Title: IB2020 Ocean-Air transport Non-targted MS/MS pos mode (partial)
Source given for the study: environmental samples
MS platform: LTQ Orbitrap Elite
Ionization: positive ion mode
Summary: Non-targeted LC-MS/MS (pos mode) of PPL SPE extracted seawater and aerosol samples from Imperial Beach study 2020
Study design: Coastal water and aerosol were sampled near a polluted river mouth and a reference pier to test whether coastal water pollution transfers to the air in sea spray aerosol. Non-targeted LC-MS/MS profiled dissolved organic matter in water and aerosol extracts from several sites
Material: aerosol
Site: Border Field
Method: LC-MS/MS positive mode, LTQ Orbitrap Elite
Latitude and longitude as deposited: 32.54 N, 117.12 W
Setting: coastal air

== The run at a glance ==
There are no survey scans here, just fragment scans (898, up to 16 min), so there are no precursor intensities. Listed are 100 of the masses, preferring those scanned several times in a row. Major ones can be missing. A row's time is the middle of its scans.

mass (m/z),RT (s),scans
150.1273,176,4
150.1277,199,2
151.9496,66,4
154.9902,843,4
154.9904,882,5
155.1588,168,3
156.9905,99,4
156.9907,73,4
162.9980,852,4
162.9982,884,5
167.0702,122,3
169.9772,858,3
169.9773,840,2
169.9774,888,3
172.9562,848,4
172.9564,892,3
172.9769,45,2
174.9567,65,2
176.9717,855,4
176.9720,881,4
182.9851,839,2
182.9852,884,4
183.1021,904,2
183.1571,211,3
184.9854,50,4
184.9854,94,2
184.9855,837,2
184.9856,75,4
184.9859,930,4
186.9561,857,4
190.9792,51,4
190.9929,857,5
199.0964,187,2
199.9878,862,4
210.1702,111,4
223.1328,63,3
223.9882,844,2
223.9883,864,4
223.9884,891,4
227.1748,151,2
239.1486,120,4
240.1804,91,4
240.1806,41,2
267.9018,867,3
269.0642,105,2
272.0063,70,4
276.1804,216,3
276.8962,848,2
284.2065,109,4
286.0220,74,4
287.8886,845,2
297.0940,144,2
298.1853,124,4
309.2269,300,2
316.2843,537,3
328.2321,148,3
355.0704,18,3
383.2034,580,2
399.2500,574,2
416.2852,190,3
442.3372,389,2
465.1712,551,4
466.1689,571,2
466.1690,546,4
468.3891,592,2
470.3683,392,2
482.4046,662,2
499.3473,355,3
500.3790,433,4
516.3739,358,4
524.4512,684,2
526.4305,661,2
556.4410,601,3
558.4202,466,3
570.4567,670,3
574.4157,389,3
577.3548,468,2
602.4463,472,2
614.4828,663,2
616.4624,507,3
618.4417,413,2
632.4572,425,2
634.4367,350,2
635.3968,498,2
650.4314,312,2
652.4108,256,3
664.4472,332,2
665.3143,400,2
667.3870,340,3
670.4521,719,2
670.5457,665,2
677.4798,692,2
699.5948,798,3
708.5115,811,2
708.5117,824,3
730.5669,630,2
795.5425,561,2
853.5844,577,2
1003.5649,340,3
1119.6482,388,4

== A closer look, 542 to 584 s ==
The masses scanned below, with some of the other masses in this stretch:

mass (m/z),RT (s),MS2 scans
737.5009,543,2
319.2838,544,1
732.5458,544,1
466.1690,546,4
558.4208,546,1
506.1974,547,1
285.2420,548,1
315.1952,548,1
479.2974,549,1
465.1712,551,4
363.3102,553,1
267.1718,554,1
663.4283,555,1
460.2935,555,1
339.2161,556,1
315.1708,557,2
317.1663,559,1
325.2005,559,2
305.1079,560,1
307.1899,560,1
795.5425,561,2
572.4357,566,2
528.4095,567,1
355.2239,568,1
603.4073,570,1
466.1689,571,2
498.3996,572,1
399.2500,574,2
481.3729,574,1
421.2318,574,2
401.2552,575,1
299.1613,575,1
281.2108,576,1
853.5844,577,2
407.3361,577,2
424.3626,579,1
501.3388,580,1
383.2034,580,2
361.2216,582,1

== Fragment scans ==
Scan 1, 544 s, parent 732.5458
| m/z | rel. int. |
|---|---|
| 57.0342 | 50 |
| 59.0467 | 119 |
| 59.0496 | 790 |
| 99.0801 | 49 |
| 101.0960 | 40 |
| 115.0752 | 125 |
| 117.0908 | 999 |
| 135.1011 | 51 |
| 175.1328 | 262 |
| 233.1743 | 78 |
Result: Likely PPG (12), CC(O)COC(C)COC(C)COC(C)COC(C)COC(C)COC(C)COC(C)COC(C)COC(C)COC(C)COC(C)CO (C36H74O13, [M+NH4]+). Likely class: Organooxygen compounds.
Candidates for C36H74O13 [M+NH4]+, with the chance of each: PPG (12), CC(O)COC(C)COC(C)COC(C)COC(C)COC(C)COC(C)COC(C)COC(C)COC(C)COC(C)COC(C)CO 88%; other 12%
Peak formulas, by exact mass: 57.0342 C3H5O+; 59.0496 C3H7O+; 99.0801 C6H11O+; 115.0752 C6H11O2+; 117.0908 C6H13O2+; 135.1011 C6H15O3+; 175.1328 C9H19O3+; 233.1743 C12H25O4+

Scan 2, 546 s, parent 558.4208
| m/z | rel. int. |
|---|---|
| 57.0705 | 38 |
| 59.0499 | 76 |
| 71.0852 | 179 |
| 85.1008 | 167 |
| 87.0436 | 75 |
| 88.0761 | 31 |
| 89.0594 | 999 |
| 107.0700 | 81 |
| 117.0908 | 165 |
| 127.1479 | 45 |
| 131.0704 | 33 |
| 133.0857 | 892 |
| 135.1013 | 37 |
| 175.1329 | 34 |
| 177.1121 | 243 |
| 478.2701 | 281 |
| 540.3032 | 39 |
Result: [M+NH4]+ of C27H56O10; best candidate, uncertain: CCCCCCCCCOCCOCCOCCOCCOCCOCCOCCOCCOCCO. Likely class: Organooxygen compounds.
Candidates for C27H56O10 [M+NH4]+, with the chance of each: CCCCCCCCCOCCOCCOCCOCCOCCOCCOCCOCCOCCO 52%; other 48%
Peak formulas, by exact mass: 59.0499 C3H7O+; 71.0852 C5H11+; 85.1008 C6H13+; 87.0436 C4H7O2+; 89.0594 C4H9O2+; 107.0700 C4H11O3+; 117.0908 C6H13O2+; 127.1479 C9H19+; 133.0857 C6H13O3+; 177.1121 C8H17O4+

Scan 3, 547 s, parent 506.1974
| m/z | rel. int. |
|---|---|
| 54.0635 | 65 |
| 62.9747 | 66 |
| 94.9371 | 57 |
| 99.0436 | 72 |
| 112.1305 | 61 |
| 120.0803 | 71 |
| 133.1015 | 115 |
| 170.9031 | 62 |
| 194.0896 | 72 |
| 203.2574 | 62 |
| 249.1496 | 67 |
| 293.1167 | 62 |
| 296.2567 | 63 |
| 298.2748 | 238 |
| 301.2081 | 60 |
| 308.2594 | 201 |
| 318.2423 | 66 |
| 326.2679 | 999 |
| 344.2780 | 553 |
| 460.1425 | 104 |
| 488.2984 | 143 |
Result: Small ions: 120.0803 C8H10N+, 99.0436 C5H7O2+.

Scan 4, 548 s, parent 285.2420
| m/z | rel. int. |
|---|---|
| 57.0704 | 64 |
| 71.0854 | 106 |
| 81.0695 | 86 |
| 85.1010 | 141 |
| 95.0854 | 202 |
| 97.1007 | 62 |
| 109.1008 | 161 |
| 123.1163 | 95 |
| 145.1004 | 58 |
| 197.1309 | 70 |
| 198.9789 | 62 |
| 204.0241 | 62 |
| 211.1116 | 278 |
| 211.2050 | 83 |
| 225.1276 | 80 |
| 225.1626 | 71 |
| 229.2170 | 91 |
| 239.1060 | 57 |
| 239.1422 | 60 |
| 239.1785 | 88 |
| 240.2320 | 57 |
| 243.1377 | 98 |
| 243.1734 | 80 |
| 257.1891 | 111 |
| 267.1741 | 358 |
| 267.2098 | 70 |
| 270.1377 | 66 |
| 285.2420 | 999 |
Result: The ion is C17H33O3+.

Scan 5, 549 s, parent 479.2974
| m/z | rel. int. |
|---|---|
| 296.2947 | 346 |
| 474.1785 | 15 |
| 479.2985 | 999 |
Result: Ion formula probably C25H44NaO7+. This spectrum alone may not be enough to confirm it.

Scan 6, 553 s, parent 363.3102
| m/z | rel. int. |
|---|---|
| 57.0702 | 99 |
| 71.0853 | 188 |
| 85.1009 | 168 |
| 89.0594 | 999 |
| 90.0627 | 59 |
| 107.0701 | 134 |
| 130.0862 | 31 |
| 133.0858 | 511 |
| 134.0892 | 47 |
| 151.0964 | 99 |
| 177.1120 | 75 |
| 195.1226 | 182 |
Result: [M+H]+ of C20H42O5; a weak lead is 3,6,9,12-Tetraoxatetracosan-1-ol, CCCCCCCCCCCCOCCOCCOCCOCCO or something close to it. Likely class: Organooxygen compounds.
Peak formulas, by exact mass: 57.0702 C4H9+; 71.0853 C5H11+; 85.1009 C6H13+; 107.0701 C4H11O3+; 151.0964 C6H15O4+; 195.1226 C8H19O5+

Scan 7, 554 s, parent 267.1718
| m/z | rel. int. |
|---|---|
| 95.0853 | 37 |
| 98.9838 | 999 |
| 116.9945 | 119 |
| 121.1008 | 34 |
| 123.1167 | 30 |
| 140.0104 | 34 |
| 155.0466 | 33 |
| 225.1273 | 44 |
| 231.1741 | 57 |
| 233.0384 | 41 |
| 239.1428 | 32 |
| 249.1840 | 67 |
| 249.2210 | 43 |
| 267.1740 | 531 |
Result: Tentative formulas, best first: C12H28O4P+ 0.72; C17H24NaO+ 0.13. Top candidate: [M+H]+ of C12H27O4P. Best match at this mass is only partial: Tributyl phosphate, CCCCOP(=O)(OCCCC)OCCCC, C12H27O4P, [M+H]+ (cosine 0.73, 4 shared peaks).

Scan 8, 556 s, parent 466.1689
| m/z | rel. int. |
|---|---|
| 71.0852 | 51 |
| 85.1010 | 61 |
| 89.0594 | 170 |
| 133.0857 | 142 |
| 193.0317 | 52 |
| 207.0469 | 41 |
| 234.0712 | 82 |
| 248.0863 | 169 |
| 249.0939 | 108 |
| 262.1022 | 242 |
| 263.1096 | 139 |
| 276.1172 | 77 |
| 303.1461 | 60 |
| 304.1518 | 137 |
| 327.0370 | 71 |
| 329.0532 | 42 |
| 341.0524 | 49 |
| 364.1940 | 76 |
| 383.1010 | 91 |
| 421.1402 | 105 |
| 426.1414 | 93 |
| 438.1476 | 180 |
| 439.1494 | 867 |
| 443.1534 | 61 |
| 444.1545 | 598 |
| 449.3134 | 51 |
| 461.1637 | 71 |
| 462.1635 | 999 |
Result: Small ions: 133.0857 C6H13O3+, 89.0594 C4H9O2+, 85.1010 C6H13+, 71.0852 C5H11+. Possible markers: 89.0594 (polyethylene glycol unit).

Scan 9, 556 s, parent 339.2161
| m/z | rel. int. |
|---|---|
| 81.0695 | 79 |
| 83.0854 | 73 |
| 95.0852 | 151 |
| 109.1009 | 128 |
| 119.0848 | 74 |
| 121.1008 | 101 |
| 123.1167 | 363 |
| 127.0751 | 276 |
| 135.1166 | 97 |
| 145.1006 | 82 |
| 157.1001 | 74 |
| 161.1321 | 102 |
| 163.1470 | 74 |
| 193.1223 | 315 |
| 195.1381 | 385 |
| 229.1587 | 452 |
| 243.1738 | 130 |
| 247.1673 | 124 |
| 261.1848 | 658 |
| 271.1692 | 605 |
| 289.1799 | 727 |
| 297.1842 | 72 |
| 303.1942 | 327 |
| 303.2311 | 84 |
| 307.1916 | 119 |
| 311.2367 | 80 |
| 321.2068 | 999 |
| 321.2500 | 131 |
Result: C19H31O5+; most likely C19H30O5 as [M+H]+. No structure assigned.
Candidates for C19H30O5 [M+H]+, with the chance of each: COC(=O)CC1(C)CCC2(OC(=O)CC3C(C)(C)CCCC32C)O1 26%; other 74%
Peak formulas, by exact mass: 81.0695 C6H9+; 83.0854 C6H11+; 95.0852 C7H11+; 109.1009 C8H13+; 119.0848 C9H11+; 121.1008 C9H13+; 123.1167 C9H15+; 127.0751 C7H11O2+; 135.1166 C10H15+; 145.1006 C11H13+; 157.1001 C12H13+; 161.1321 C12H17+; 163.1470 C12H19+; 193.1223 C12H17O2+; 195.1381 C12H19O2+; 229.1587 C16H21O+; 243.1738 C17H23O+; 261.1848 C17H25O2+; 271.1692 C18H23O2+; 289.1799 C18H25O3+; 303.1942 C19H27O3+

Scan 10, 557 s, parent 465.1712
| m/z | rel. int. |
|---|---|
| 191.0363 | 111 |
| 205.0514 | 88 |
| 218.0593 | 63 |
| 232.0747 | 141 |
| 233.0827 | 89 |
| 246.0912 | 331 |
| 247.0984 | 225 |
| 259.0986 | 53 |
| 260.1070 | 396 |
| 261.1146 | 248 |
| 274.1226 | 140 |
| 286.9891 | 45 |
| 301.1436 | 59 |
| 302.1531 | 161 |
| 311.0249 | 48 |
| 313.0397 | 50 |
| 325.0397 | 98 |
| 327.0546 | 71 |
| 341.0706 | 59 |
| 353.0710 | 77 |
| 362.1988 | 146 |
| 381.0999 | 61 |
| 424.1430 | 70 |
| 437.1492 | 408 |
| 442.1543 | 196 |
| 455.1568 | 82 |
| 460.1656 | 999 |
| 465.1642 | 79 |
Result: Reads as metal adduct ion.

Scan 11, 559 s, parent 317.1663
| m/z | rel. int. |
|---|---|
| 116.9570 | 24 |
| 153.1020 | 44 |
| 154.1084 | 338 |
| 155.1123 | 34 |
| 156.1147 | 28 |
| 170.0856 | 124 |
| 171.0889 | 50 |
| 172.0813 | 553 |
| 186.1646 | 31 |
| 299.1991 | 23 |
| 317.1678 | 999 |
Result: Small ions: 154.1084 C6H12N5+, 153.1020 C8H13N2O+.

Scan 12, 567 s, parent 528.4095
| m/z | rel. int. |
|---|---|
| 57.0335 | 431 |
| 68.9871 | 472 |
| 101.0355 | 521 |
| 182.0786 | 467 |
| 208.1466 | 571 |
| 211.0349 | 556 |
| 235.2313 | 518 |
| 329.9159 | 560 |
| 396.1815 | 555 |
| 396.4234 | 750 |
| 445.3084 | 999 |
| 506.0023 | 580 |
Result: The ion is C26H58NO9+. A better scan would help confirm this. Some main peaks are unassigned, so the spectrum may be mixed.

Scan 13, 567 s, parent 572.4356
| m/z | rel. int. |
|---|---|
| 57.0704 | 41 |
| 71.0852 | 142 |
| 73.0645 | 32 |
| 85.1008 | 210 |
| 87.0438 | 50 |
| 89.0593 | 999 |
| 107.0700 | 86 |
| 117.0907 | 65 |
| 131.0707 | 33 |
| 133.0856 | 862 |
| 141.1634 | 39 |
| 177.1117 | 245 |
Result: [M+NH4]+ of C28H58O10; a weak lead is CCCCCCCCCCOCCOCCOCCOCCOCCOCCOCCOCCOCCO or something close to it. Likely class: Organooxygen compounds.
Peak formulas, by exact mass: 57.0704 C4H9+; 71.0852 C5H11+; 85.1008 C6H13+; 87.0438 C4H7O2+; 89.0593 C4H9O2+; 107.0700 C4H11O3+; 117.0907 C6H13O2+; 133.0856 C6H13O3+; 177.1117 C8H17O4+

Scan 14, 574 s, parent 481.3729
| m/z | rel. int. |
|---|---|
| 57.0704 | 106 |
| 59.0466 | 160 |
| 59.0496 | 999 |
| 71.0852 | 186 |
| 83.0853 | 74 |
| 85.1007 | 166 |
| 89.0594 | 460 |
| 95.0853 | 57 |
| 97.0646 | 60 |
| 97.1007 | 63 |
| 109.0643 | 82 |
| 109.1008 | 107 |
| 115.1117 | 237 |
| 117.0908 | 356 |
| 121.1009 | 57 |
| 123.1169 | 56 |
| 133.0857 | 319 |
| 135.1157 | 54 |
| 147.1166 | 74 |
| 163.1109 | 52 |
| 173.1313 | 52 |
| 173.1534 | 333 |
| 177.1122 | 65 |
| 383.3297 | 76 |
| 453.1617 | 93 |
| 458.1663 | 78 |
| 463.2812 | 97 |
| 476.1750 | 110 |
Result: C25H53O8+; most likely C25H52O8 as [M+H]+. No structure assigned. Likely class: Organooxygen compounds.
Peak formulas, by exact mass: 57.0704 C4H9+; 59.0496 C3H7O+; 71.0852 C5H11+; 83.0853 C6H11+; 85.1007 C6H13+; 89.0594 C4H9O2+; 95.0853 C7H11+; 97.0646 C6H9O+; 97.1007 C7H13+; 109.0643 C7H9O+; 109.1008 C8H13+; 115.1117 C7H15O+; 117.0908 C6H13O2+; 121.1009 C9H13+; 123.1169 C9H15+; 133.0857 C6H13O3+; 135.1157 C10H15+; 147.1166 C11H15+; 163.1109 C11H15O+; 173.1313 C13H17+; 173.1534 C10H21O2+; 177.1122 C8H17O4+

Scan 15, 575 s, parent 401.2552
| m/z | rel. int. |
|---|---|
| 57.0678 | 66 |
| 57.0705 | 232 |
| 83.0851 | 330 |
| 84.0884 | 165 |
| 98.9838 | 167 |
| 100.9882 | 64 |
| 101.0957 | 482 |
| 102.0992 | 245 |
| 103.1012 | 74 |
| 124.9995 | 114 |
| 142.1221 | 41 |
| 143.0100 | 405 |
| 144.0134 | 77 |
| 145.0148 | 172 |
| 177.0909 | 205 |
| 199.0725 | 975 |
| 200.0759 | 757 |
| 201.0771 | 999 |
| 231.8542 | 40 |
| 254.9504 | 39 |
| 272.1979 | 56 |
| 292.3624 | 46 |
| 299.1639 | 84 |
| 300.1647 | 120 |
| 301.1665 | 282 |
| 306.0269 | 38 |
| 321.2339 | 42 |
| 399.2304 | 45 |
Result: Small ions: 101.0957 C6H13O+, 83.0851 C6H11+.

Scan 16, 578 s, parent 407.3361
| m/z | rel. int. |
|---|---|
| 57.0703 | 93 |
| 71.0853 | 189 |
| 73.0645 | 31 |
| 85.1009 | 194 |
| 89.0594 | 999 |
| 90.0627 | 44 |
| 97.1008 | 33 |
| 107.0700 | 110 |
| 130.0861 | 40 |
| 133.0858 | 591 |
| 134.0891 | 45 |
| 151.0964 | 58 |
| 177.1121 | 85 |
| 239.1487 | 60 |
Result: C22H46O6, seen as [M+H]+. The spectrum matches Laureth-5, CCCCCCCCCCCCOCCOCCOCCOCCOCCO (MSI level 2). Chain, branch and double-bond positions are not determined. Compound class: Organooxygen compounds.
Peak formulas, by exact mass: 57.0703 C4H9+; 71.0853 C5H11+; 73.0645 C4H9O+; 85.1009 C6H13+; 97.1008 C7H13+; 151.0964 C6H15O4+; 239.1487 C10H23O6+

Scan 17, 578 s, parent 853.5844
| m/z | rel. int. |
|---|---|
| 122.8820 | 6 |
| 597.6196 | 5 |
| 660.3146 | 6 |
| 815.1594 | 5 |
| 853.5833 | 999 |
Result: Ion formula probably C42H86NaO15+. Another ion of the same compound would help confirm this.

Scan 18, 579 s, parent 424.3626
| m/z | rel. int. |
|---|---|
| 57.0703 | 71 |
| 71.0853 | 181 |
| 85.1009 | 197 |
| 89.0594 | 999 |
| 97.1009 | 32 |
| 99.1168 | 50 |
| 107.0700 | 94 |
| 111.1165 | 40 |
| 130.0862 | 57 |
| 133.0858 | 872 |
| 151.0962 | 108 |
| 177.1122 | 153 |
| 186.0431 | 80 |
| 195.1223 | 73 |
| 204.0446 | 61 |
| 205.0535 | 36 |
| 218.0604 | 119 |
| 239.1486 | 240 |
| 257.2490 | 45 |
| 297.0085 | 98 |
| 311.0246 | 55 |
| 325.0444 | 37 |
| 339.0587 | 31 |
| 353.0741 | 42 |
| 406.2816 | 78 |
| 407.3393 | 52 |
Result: Elutes with scan 16, and the two masses fit one molecule, C22H46O6, as [M+H]+ there and [M+NH4]+ here. Likely Laureth-5, CCCCCCCCCCCCOCCOCCOCCOCCOCCO or a close isomer (C22H46O6, [M+NH4]+). Likely class: Organooxygen compounds.
Peak formulas, by exact mass: 57.0703 C4H9+; 71.0853 C5H11+; 85.1009 C6H13+; 99.1168 C7H15+; 107.0700 C4H11O3+; 151.0962 C6H15O4+; 195.1223 C8H19O5+; 239.1486 C10H23O6+

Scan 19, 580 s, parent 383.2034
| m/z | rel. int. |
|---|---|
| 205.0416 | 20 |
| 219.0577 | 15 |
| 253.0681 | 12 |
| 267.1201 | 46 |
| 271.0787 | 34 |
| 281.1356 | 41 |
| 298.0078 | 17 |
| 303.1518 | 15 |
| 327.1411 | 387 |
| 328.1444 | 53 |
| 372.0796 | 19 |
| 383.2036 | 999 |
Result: Likely Tributyl citrate, CCCCOC(=O)CC(O)(CC(=O)OCCCC)C(=O)OCCCC (C18H32O7, [M+Na]+). Likely class: Carboxylic acids and derivatives. A better scan would help confirm this.
Candidates for C18H32O7 [M+Na]+, with the chance of each: Tributyl citrate, CCCCOC(=O)CC(O)(CC(=O)OCCCC)C(=O)OCCCC 83%; tris(2-methylpropyl) 2-hydroxypropane-1,2,3-tricarboxylate, CC(C)COC(=O)CC(O)(CC(=O)OCC(C)C)C(=O)OCC(C)C 6%; other 11%
Peak formulas, by exact mass: 267.1201 C12H20NaO5+; 271.0787 C10H16NaO7+; 281.1356 C13H22NaO5+; 327.1411 C14H24NaO7+; 383.2036 precursor

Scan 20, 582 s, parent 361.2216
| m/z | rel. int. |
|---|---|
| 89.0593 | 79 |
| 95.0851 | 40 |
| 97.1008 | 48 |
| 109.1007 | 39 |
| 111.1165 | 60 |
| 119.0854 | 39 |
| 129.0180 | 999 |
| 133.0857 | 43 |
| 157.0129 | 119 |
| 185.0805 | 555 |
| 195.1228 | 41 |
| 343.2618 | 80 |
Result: Comes out with scan 19, and together they fit one molecule, C18H32O7, as [M+Na]+ there and [M+H]+ here. Likely Tributyl citrate, CCCCOC(=O)CC(O)(CC(=O)OCCCC)C(=O)OCCCC or a close isomer (C18H32O7, [M+H]+). Likely class: Carboxylic acids and derivatives.
Candidates for C18H32O7 [M+H]+, with the chance of each: Tributyl citrate, CCCCOC(=O)CC(O)(CC(=O)OCCCC)C(=O)OCCCC 44%; tris(2-methylpropyl) 2-hydroxypropane-1,2,3-tricarboxylate, CC(C)COC(=O)CC(O)(CC(=O)OCC(C)C)C(=O)OCC(C)C 11%; 5-hexoxy-3-hexoxycarbonyl-3-hydroxy-5-oxopentanoic acid, CCCCCCOC(=O)CC(O)(CC(=O)O)C(=O)OCCCCCC 7%; CCCCCCOC(=O)CC(O)(CC(=O)OCCCCCC)C(=O)O 6%; tributyl 1-hydroxypropane-1,2,3-tricarboxylate, CCCCOC(=O)CC(C(=O)OCCCC)C(O)C(=O)OCCCC 5%; other 27%
Peak formulas, by exact mass: 89.0593 C4H9O2+; 97.1008 C7H13+; 111.1165 C8H15+; 129.0180 C5H5O4+; 133.0857 C6H13O3+; 157.0129 C6H5O5+; 185.0805 C9H13O4+; 195.1228 C8H19O5+

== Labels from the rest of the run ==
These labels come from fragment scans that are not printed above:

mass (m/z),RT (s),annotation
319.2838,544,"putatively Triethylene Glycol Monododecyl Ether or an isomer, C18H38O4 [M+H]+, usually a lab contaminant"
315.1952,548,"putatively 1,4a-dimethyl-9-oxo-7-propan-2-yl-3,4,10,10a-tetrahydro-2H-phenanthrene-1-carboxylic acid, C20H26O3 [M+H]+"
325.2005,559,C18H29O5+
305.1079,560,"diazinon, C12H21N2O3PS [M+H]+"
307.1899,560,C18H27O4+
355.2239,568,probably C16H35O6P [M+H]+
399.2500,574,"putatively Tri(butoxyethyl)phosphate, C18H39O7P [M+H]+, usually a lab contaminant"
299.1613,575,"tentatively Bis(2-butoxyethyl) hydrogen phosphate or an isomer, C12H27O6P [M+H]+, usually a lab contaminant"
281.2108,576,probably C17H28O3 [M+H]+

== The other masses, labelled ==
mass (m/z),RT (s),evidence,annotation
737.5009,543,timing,"probably [M+Na]+ of the molecule that gives 732.5458 (likely PPG (12)), usually a lab contaminant"
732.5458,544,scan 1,"likely PPG (12), C36H74O13 [M+NH4]+, usually a lab contaminant"
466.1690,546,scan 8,not assigned
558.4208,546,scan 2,"tentatively CCCCCCCCCOCCOCCOCCOCCOCCOCCOCCOCCOCCO, C27H56O10 [M+NH4]+, usually a lab contaminant"
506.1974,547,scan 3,not assigned
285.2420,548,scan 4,probably C17H33O3+
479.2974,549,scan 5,tentatively C25H44NaO7+
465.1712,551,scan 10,probably a metal adduct ion
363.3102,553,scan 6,"tentatively 3,6,9,12-Tetraoxatetracosan-1-ol or an isomer, C20H42O5 [M+H]+, usually a lab contaminant"
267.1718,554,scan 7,not assigned
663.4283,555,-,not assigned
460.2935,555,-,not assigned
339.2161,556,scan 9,probably C19H30O5 [M+H]+
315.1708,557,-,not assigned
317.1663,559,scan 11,not assigned
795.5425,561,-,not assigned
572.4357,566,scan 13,"tentatively CCCCCCCCCCOCCOCCOCCOCCOCCOCCOCCOCCOCCO or an isomer, C28H58O10 [M+NH4]+, usually a lab contaminant"
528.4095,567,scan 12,probably C26H58NO9+ (the spectrum may be mixed)
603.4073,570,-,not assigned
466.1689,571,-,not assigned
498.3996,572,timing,probably [M+NH4]+ of the molecule that gives 481.3729 (C25H52O8)
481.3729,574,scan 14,probably C25H52O8 [M+H]+
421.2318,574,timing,"probably [M+Na]+ of the molecule that gives 399.2500 (putatively Tri(butoxyethyl)phosphate), usually a lab contaminant"
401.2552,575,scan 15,not assigned
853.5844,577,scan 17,tentatively C42H86NaO15+
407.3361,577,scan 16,"putatively Laureth-5 or an isomer, C22H46O6 [M+H]+, usually a lab contaminant"
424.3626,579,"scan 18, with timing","probably [M+NH4]+ of the molecule that gives 407.3361 (putatively Laureth-5 or an isomer), usually a lab contaminant"
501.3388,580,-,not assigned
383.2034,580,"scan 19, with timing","probably [M+Na]+ of the molecule that gives 361.2216 (likely Tributyl citrate or an isomer), usually a lab contaminant"
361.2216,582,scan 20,"likely Tributyl citrate or an isomer, C18H32O7 [M+H]+, usually a lab contaminant"

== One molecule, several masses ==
- At 544 s, 2 masses probably come from one molecule, likely PPG (12) (C36H74O13), usually a lab contaminant: 732.5458 [M+NH4]+ and 737.5009 [M+Na]+.
- At 574 s, 2 masses probably come from one molecule, putatively Tri(butoxyethyl)phosphate (C18H39O7P), usually a lab contaminant: 399.2500 [M+H]+ and 421.2318 [M+Na]+.
- At 574 s, 2 masses probably come from one molecule, C25H52O8: 481.3729 [M+H]+ and 498.3996 [M+NH4]+.
- At 577 s, 2 masses probably come from one molecule, putatively Laureth-5 or an isomer (C22H46O6), usually a lab contaminant: 407.3361 [M+H]+ and 424.3626 [M+NH4]+.
- At 582 s, 2 masses probably come from one molecule, likely Tributyl citrate or an isomer (C18H32O7), usually a lab contaminant: 361.2216 [M+H]+ and 383.2034 [M+Na]+.